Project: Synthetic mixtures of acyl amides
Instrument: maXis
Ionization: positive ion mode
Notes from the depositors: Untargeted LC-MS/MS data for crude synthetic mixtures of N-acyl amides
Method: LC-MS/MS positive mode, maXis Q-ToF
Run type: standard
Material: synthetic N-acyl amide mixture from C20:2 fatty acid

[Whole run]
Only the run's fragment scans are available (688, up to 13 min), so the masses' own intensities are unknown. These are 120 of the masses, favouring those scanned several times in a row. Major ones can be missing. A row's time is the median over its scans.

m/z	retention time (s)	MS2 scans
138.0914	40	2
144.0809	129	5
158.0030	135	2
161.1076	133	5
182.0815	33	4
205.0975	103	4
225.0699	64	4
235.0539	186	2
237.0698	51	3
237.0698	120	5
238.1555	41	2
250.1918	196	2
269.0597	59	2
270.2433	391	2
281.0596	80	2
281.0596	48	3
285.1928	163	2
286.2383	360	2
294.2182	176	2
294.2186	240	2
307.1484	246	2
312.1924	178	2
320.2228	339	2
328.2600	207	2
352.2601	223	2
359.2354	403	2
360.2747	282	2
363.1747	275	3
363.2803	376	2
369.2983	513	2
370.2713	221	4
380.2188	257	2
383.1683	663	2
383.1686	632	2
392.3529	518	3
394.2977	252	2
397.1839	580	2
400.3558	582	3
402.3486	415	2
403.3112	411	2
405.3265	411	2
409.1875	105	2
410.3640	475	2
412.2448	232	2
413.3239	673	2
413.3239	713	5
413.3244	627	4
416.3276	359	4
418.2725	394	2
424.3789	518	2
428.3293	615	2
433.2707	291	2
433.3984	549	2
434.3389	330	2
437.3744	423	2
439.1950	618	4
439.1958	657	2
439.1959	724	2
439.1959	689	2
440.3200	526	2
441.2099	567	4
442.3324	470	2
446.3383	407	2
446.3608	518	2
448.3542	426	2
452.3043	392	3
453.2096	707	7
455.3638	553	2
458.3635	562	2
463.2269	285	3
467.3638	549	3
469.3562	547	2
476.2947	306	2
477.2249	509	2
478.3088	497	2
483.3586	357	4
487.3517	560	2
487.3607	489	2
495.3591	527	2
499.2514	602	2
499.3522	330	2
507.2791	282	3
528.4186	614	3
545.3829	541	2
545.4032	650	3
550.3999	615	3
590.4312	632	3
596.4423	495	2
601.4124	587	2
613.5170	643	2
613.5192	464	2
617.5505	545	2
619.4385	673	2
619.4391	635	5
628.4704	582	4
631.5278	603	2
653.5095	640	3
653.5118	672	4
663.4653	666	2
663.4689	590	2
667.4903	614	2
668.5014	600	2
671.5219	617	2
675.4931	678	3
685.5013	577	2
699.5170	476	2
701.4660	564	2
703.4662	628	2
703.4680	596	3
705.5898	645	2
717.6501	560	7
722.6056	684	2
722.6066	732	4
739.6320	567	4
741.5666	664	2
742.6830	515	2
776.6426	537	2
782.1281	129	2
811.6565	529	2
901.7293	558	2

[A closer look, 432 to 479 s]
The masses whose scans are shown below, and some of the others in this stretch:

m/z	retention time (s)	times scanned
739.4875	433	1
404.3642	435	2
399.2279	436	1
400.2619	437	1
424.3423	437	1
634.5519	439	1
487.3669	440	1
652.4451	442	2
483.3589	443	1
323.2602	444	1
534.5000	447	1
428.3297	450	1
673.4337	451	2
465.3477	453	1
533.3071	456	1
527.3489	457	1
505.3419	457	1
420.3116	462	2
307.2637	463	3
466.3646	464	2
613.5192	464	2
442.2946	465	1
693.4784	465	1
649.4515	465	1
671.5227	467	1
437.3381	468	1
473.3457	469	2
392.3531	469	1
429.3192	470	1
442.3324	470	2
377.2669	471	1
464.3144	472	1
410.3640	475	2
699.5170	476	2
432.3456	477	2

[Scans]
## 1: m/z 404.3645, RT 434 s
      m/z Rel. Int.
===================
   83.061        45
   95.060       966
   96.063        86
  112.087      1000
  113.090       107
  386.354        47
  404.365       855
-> C25H46N3O+; most likely C25H45N3O as [M+H]+. No structure assigned. Estimated probability 1.00. Likely class: Fatty Acyls.
Peak assignments: 83.061 C4H7N2+ | 95.060 C5H7N2+ | 112.087 C5H10N3+ | 386.354 C25H44N3+ (loss of H2O) | 404.365 C25H46N3O+ (precursor)
Possible structures for C25H45N3O [M+H]+ (probability): histamine-C20:1, CCCCCCCCC=CCCCCCCCCCC(=O)NCCc1ncc[nH]1: 0.13 | none of these: 0.87

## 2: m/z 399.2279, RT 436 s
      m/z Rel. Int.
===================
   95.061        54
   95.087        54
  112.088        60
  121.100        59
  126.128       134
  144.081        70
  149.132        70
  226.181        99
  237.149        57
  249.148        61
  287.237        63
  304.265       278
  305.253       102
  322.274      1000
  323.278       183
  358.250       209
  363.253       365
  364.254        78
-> Low-mass fragments fit 149.132 C11H17+, 126.128 C8H16N+.

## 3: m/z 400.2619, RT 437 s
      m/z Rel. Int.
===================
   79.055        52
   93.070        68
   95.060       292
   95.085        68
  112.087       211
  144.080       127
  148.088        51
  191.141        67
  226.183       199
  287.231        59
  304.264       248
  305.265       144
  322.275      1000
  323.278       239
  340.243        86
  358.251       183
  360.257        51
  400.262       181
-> Ranked ion formulas (unconfirmed): C21H39NO4P+ 0.53. Assuming C21H39NO4P+: fragment formulas: 358.251 C19H37NO3P+, 304.264 C20H34NO+, 95.085 C7H11+, 93.070 C7H9+. Neutral losses: C2H2O to 358.251.

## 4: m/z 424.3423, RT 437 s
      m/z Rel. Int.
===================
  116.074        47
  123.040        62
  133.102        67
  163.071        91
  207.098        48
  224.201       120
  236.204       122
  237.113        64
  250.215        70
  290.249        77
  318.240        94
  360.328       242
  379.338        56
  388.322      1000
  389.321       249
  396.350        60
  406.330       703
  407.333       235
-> Best ion formula, uncertain: C25H46NO4+.

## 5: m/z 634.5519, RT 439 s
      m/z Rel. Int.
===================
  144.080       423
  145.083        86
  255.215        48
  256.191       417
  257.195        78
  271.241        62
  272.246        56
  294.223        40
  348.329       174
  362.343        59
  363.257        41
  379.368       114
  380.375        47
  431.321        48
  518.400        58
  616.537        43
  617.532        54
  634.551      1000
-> No annotation.

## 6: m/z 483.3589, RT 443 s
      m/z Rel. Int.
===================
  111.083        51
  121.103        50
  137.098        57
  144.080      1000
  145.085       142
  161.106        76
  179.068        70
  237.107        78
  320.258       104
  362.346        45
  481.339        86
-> C30H47N2O3+; most likely C30H46N2O3 as [M+H]+. No structure assigned. Estimated probability 0.71.
Peak assignments: 320.258 C20H34NO2+ (loss of C10H13NO)
Possible structures for C30H46N2O3 [M+H]+ (probability): CCCC=CCCCCC(=O)OC(CCCC)CCCCC(=O)NCCc1c[nH]c2ccccc12 (in silico): 0.11 | CCCCC=CCCCC(=O)OC(CCCC)CCCCC(=O)NCCc1c[nH]c2ccccc12 (in silico): 0.07 | none of these: 0.82

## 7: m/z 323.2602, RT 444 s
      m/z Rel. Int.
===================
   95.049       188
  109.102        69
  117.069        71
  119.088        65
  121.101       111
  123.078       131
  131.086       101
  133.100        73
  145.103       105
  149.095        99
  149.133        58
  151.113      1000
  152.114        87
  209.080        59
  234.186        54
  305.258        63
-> Low-mass fragments fit 121.101 C9H13+, 95.049 C6H7O+.

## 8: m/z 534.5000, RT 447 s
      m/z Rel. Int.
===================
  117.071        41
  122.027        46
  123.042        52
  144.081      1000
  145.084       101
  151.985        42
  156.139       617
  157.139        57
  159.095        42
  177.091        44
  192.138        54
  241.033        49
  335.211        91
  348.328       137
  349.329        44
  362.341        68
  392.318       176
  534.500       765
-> Ranked ion formulas (unconfirmed): C33H64N3O2+ 0.12. Low-mass fragments fit 156.139 C9H18NO+.

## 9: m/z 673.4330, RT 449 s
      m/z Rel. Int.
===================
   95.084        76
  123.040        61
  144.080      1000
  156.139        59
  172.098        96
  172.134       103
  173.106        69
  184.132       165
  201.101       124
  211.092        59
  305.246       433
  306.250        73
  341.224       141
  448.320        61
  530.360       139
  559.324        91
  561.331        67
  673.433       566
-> Low-mass fragments fit 172.134 C9H18NO2+.

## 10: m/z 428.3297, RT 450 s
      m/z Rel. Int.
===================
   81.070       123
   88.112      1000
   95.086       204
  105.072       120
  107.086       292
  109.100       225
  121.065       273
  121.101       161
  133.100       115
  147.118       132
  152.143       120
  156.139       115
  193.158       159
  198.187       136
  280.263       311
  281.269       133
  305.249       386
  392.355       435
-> Low-mass fragments fit 152.143 C10H18N+, 121.065 C8H9O+, 95.086 C7H11+, 81.070 C6H9+.

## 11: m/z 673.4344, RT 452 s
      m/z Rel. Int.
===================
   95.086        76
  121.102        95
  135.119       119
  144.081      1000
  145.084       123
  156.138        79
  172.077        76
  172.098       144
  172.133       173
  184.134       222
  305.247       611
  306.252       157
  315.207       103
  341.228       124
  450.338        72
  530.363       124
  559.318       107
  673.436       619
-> Low-mass fragments fit 172.133 C9H18NO2+, 156.138 C9H18NO+, 95.086 C7H11+.

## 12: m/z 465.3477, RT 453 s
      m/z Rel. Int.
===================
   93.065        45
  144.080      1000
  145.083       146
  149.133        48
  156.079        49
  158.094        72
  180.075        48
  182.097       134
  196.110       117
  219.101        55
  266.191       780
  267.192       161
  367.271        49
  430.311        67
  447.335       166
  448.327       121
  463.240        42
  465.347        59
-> Best ion formula, uncertain: C30H45N2O2+. Estimated probability 0.81.
Peak assignments: 93.065 C2H9N2O2+ | 149.133 C11H17+ | 182.097 C13H12N+ | 266.191 C19H24N+ (loss of C11H21NO2) | 430.311 C30H40NO+ (loss of H2O + NH3) | 465.347 C30H45N2O2+ (precursor)

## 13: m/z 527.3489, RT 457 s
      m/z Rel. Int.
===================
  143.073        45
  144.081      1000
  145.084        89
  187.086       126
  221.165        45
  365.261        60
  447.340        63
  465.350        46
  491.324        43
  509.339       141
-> C31H47N2O5+; most likely C31H46N2O5 as [M+H]+. No structure assigned. Estimated probability 0.76.
Peak assignments: 187.086 C11H11N2O+ | 221.165 C13H21N2O+ | 509.339 C31H45N2O4+ (loss of H2O)

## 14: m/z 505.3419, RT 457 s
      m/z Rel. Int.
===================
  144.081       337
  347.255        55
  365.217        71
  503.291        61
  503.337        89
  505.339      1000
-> Best ion formula, uncertain: C30H46N2NaO3+. This scan alone may not settle the call. Estimated probability 0.68.
Peak assignments: 347.255 C20H36NaO3+ (loss of C10H10N2)

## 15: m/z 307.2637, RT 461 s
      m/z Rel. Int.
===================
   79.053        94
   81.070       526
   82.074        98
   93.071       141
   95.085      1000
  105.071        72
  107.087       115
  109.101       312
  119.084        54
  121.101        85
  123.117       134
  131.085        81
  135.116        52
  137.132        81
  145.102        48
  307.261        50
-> C20H35O2+; most likely C20H34O2 as [M+H]+. No structure assigned. Estimated probability 0.94.
Peak assignments: 79.053 C6H7+ | 81.070 C6H9+ | 93.071 C7H9+ | 95.085 C7H11+ | 109.101 C8H13+ (loss of C12H22O2) | 121.101 C9H13+ (loss of C11H22O2) | 123.117 C9H15+ (loss of C11H20O2) | 131.085 C10H11+ | 135.116 C10H15+ (loss of C10H20O2) | 137.132 C10H17+ (loss of C10H18O2) | 145.102 C11H13+ | 307.261 C20H35O2+ (precursor)

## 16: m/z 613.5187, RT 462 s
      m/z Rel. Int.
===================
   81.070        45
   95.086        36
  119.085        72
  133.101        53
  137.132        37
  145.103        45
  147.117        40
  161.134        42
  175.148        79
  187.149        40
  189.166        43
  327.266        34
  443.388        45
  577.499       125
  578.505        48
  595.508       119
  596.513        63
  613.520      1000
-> Appears at about the same time as scan 15, and the two masses fit one molecule, C20H34O2, as [M+H]+ there and [2M+H]+ here. That would make the ion C40H69O4+.
Peak assignments: 81.070 C6H9+ | 95.086 C7H11+ | 119.085 C9H11+ | 133.101 C10H13+ | 137.132 C10H17+ | 147.117 C11H15+ | 175.148 C13H19+ | 187.149 C14H19+ | 443.388 C30H51O2+ (loss of C10H18O2) | 577.499 C40H65O2+ (loss of 2 H2O) | 595.508 C40H67O3+ (loss of H2O) | 613.520 C40H69O4+ (precursor)

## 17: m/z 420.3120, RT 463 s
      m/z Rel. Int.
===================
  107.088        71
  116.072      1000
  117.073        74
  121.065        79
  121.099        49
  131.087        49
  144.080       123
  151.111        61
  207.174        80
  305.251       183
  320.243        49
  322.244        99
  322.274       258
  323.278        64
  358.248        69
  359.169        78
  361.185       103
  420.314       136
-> Best ion formula, uncertain: C25H42NO4+. Estimated probability 0.68.
Peak assignments: 116.072 C5H10NO2+ | 121.065 C8H9O+ | 151.111 C10H15O+ | 207.174 C14H23O+ | 322.274 C20H36NO2+ (loss of C5H6O2) | 420.314 C25H42NO4+ (precursor)

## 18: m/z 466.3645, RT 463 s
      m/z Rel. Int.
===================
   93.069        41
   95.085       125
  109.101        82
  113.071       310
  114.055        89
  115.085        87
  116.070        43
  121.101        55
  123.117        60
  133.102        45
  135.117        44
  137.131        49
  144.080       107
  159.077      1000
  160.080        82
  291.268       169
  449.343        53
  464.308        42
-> C26H48N3O4+; most likely C26H47N3O4 as [M+H]+. No structure assigned. Estimated probability 0.92.
Peak assignments: 95.085 C7H11+ | 109.101 C8H13+ | 113.071 C5H9N2O+ | 114.055 C5H8NO2+ | 116.070 C5H10NO2+ | 121.101 C9H13+ | 123.117 C9H15+ | 133.102 C10H13+ | 135.117 C10H15+ | 159.077 C6H11N2O3+ | 291.268 C20H35O+ (loss of C6H13N3O3)

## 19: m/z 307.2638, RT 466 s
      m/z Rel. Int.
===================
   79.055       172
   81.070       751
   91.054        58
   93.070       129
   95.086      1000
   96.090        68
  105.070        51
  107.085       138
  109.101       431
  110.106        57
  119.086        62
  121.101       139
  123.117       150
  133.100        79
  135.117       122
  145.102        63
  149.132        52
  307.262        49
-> The ion is C20H35O2+. Estimated probability 1.00.
Peak assignments: 79.055 C6H7+ | 81.070 C6H9+ | 91.054 C7H7+ | 93.070 C7H9+ | 95.086 C7H11+ | 105.070 C8H9+ | 107.085 C8H11+ | 109.101 C8H13+ (loss of C12H22O2) | 119.086 C9H11+ (loss of C11H24O2) | 121.101 C9H13+ (loss of C11H22O2) | 123.117 C9H15+ (loss of C11H20O2) | 135.117 C10H15+ (loss of C10H20O2) | 145.102 C11H13+ | 149.132 C11H17+ (loss of C9H18O2) | 307.262 C20H35O2+ (precursor)

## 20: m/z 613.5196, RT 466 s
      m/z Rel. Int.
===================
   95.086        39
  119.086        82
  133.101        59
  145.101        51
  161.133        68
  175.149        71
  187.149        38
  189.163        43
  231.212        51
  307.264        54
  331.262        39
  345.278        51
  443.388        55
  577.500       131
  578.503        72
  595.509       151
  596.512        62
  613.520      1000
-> Appears at about the same time as scan 15, and together they fit one molecule, C20H34O2, as [M+H]+ there and [2M+H]+ here. That would make the ion C40H69O4+.
Peak assignments: 95.086 C7H11+ | 119.086 C9H11+ | 133.101 C10H13+ | 145.101 C11H13+ | 161.133 C12H17+ | 175.149 C13H19+ | 187.149 C14H19+ | 307.264 C20H35O2+ | 331.262 C22H35O2+ | 443.388 C30H51O2+ (loss of C10H18O2) | 577.500 C40H65O2+ (loss of 2 H2O) | 595.509 C40H67O3+ (loss of H2O) | 613.520 C40H69O4+ (precursor)

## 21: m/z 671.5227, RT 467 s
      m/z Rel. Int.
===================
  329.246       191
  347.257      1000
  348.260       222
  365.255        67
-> Not annotated.

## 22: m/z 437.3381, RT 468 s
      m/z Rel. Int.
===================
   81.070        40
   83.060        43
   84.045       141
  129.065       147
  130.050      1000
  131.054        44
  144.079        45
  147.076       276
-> C25H45N2O4+; most likely C25H44N2O4 as [M+H]+. No structure assigned. Estimated probability 0.91. Likely class: Carboxylic acids and derivatives.
Peak assignments: 81.070 C6H9+ | 83.060 C4H7N2+ | 84.045 C4H6NO+ | 130.050 C5H8NO3+ | 147.076 C5H11N2O3+

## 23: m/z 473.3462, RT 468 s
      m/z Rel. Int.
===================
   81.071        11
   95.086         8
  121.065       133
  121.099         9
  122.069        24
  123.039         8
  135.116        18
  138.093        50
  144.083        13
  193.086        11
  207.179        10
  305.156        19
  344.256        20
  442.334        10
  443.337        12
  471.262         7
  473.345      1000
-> Low-mass fragments fit 121.065 C8H9O+, 95.086 C7H11+.

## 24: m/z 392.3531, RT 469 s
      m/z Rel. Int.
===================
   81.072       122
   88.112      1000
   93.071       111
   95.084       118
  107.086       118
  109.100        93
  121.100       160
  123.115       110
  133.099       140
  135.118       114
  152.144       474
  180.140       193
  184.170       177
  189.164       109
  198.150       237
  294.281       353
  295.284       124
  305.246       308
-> Best ion formula, uncertain: C25H46NO2+. Estimated probability 0.54.
Peak assignments: 88.112 C5H14N+ | 107.086 C8H11+ | 109.100 C8H13+ | 135.118 C10H15+ | 152.144 C10H18N+ | 184.170 C11H22NO+ | 189.164 C14H21+

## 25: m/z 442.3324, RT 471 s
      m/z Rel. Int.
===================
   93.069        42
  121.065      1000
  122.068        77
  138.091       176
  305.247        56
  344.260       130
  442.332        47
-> The ion is C28H44NO3+. Estimated probability 0.99.
Peak assignments: 93.069 C7H9+ | 121.065 C8H9O+ | 138.091 C8H12NO+ | 305.247 C20H33O2+ (loss of C8H11NO) | 344.260 C22H34NO2+ (loss of C6H10O) | 442.332 C28H44NO3+ (precursor)

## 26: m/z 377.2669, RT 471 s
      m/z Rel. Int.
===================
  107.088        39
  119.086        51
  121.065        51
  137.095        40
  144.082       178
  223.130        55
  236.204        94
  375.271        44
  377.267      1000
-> Best ion formula, uncertain: C21H38NaO4+. Another ion of the same compound would help confirm this.

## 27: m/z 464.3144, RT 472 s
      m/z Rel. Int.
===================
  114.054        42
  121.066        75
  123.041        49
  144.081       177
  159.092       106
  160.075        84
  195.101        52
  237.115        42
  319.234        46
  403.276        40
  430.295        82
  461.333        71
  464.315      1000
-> The ion is C28H43NNaO3+. Another ion of the same compound would help confirm this. Estimated probability 0.97.
Peak assignments: 114.054 C5H8NO2+ | 121.066 C8H9O+ | 123.041 C5H8NaO2+ | 160.075 C10H10NO+ | 237.115 C16H15NO+• | 464.315 C28H43NNaO3+ (precursor)

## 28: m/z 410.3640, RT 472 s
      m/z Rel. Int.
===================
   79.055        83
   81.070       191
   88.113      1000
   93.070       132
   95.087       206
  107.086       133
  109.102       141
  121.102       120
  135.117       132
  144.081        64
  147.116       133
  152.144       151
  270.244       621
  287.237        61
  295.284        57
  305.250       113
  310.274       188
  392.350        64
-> The ion is C25H48NO3+. Estimated probability 0.94.
Peak assignments: 79.055 C6H7+ | 81.070 C6H9+ | 88.113 C5H14N+ | 93.070 C7H9+ | 107.086 C8H11+ | 109.102 C8H13+ | 121.102 C9H13+ | 135.117 C10H15+ | 147.116 C11H15+ | 152.144 C10H18N+ | 270.244 C16H32NO2+ (loss of C9H16O) | 310.274 C19H36NO2+ (loss of C6H12O)

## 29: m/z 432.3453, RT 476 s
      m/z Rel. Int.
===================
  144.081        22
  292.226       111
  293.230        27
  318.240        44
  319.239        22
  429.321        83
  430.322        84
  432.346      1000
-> The ion is C25H47NNaO3+. Another ion of the same compound would help confirm this.

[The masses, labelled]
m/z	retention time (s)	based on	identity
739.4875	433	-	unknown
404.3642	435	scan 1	probably C25H45N3O [M+H]+
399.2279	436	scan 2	unknown
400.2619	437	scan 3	unknown
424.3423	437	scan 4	tentatively C25H46NO4+
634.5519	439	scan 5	unknown
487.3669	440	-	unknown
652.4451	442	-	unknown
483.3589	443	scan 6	probably C30H46N2O3 [M+H]+
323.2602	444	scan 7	unknown
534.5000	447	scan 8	unknown
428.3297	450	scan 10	unknown
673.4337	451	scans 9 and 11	unknown
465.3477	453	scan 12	tentatively C30H45N2O2+
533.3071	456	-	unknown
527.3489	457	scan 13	probably C31H46N2O5 [M+H]+
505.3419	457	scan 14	tentatively C30H46N2NaO3+
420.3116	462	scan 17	tentatively C25H42NO4+
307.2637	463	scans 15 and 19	probably C20H34O2 [M+H]+
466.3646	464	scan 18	probably C26H47N3O4 [M+H]+
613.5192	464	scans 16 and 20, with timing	probably [2M+H]+ of the molecule that gives 307.2637 (C20H34O2)
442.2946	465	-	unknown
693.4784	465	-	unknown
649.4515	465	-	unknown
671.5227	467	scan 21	unknown
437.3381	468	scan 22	probably C25H44N2O4 [M+H]+
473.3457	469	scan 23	unknown
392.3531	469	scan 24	tentatively C25H46NO2+
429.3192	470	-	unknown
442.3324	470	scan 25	C28H44NO3+
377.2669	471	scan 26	tentatively C21H38NaO4+
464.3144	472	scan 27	probably C28H43NNaO3+
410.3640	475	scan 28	C25H48NO3+
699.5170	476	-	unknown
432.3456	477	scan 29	probably C25H47NNaO3+

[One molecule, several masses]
- At 463 s, 2 masses probably come from one molecule, C20H34O2: 307.2637 [M+H]+ and 613.5192 [2M+H]+.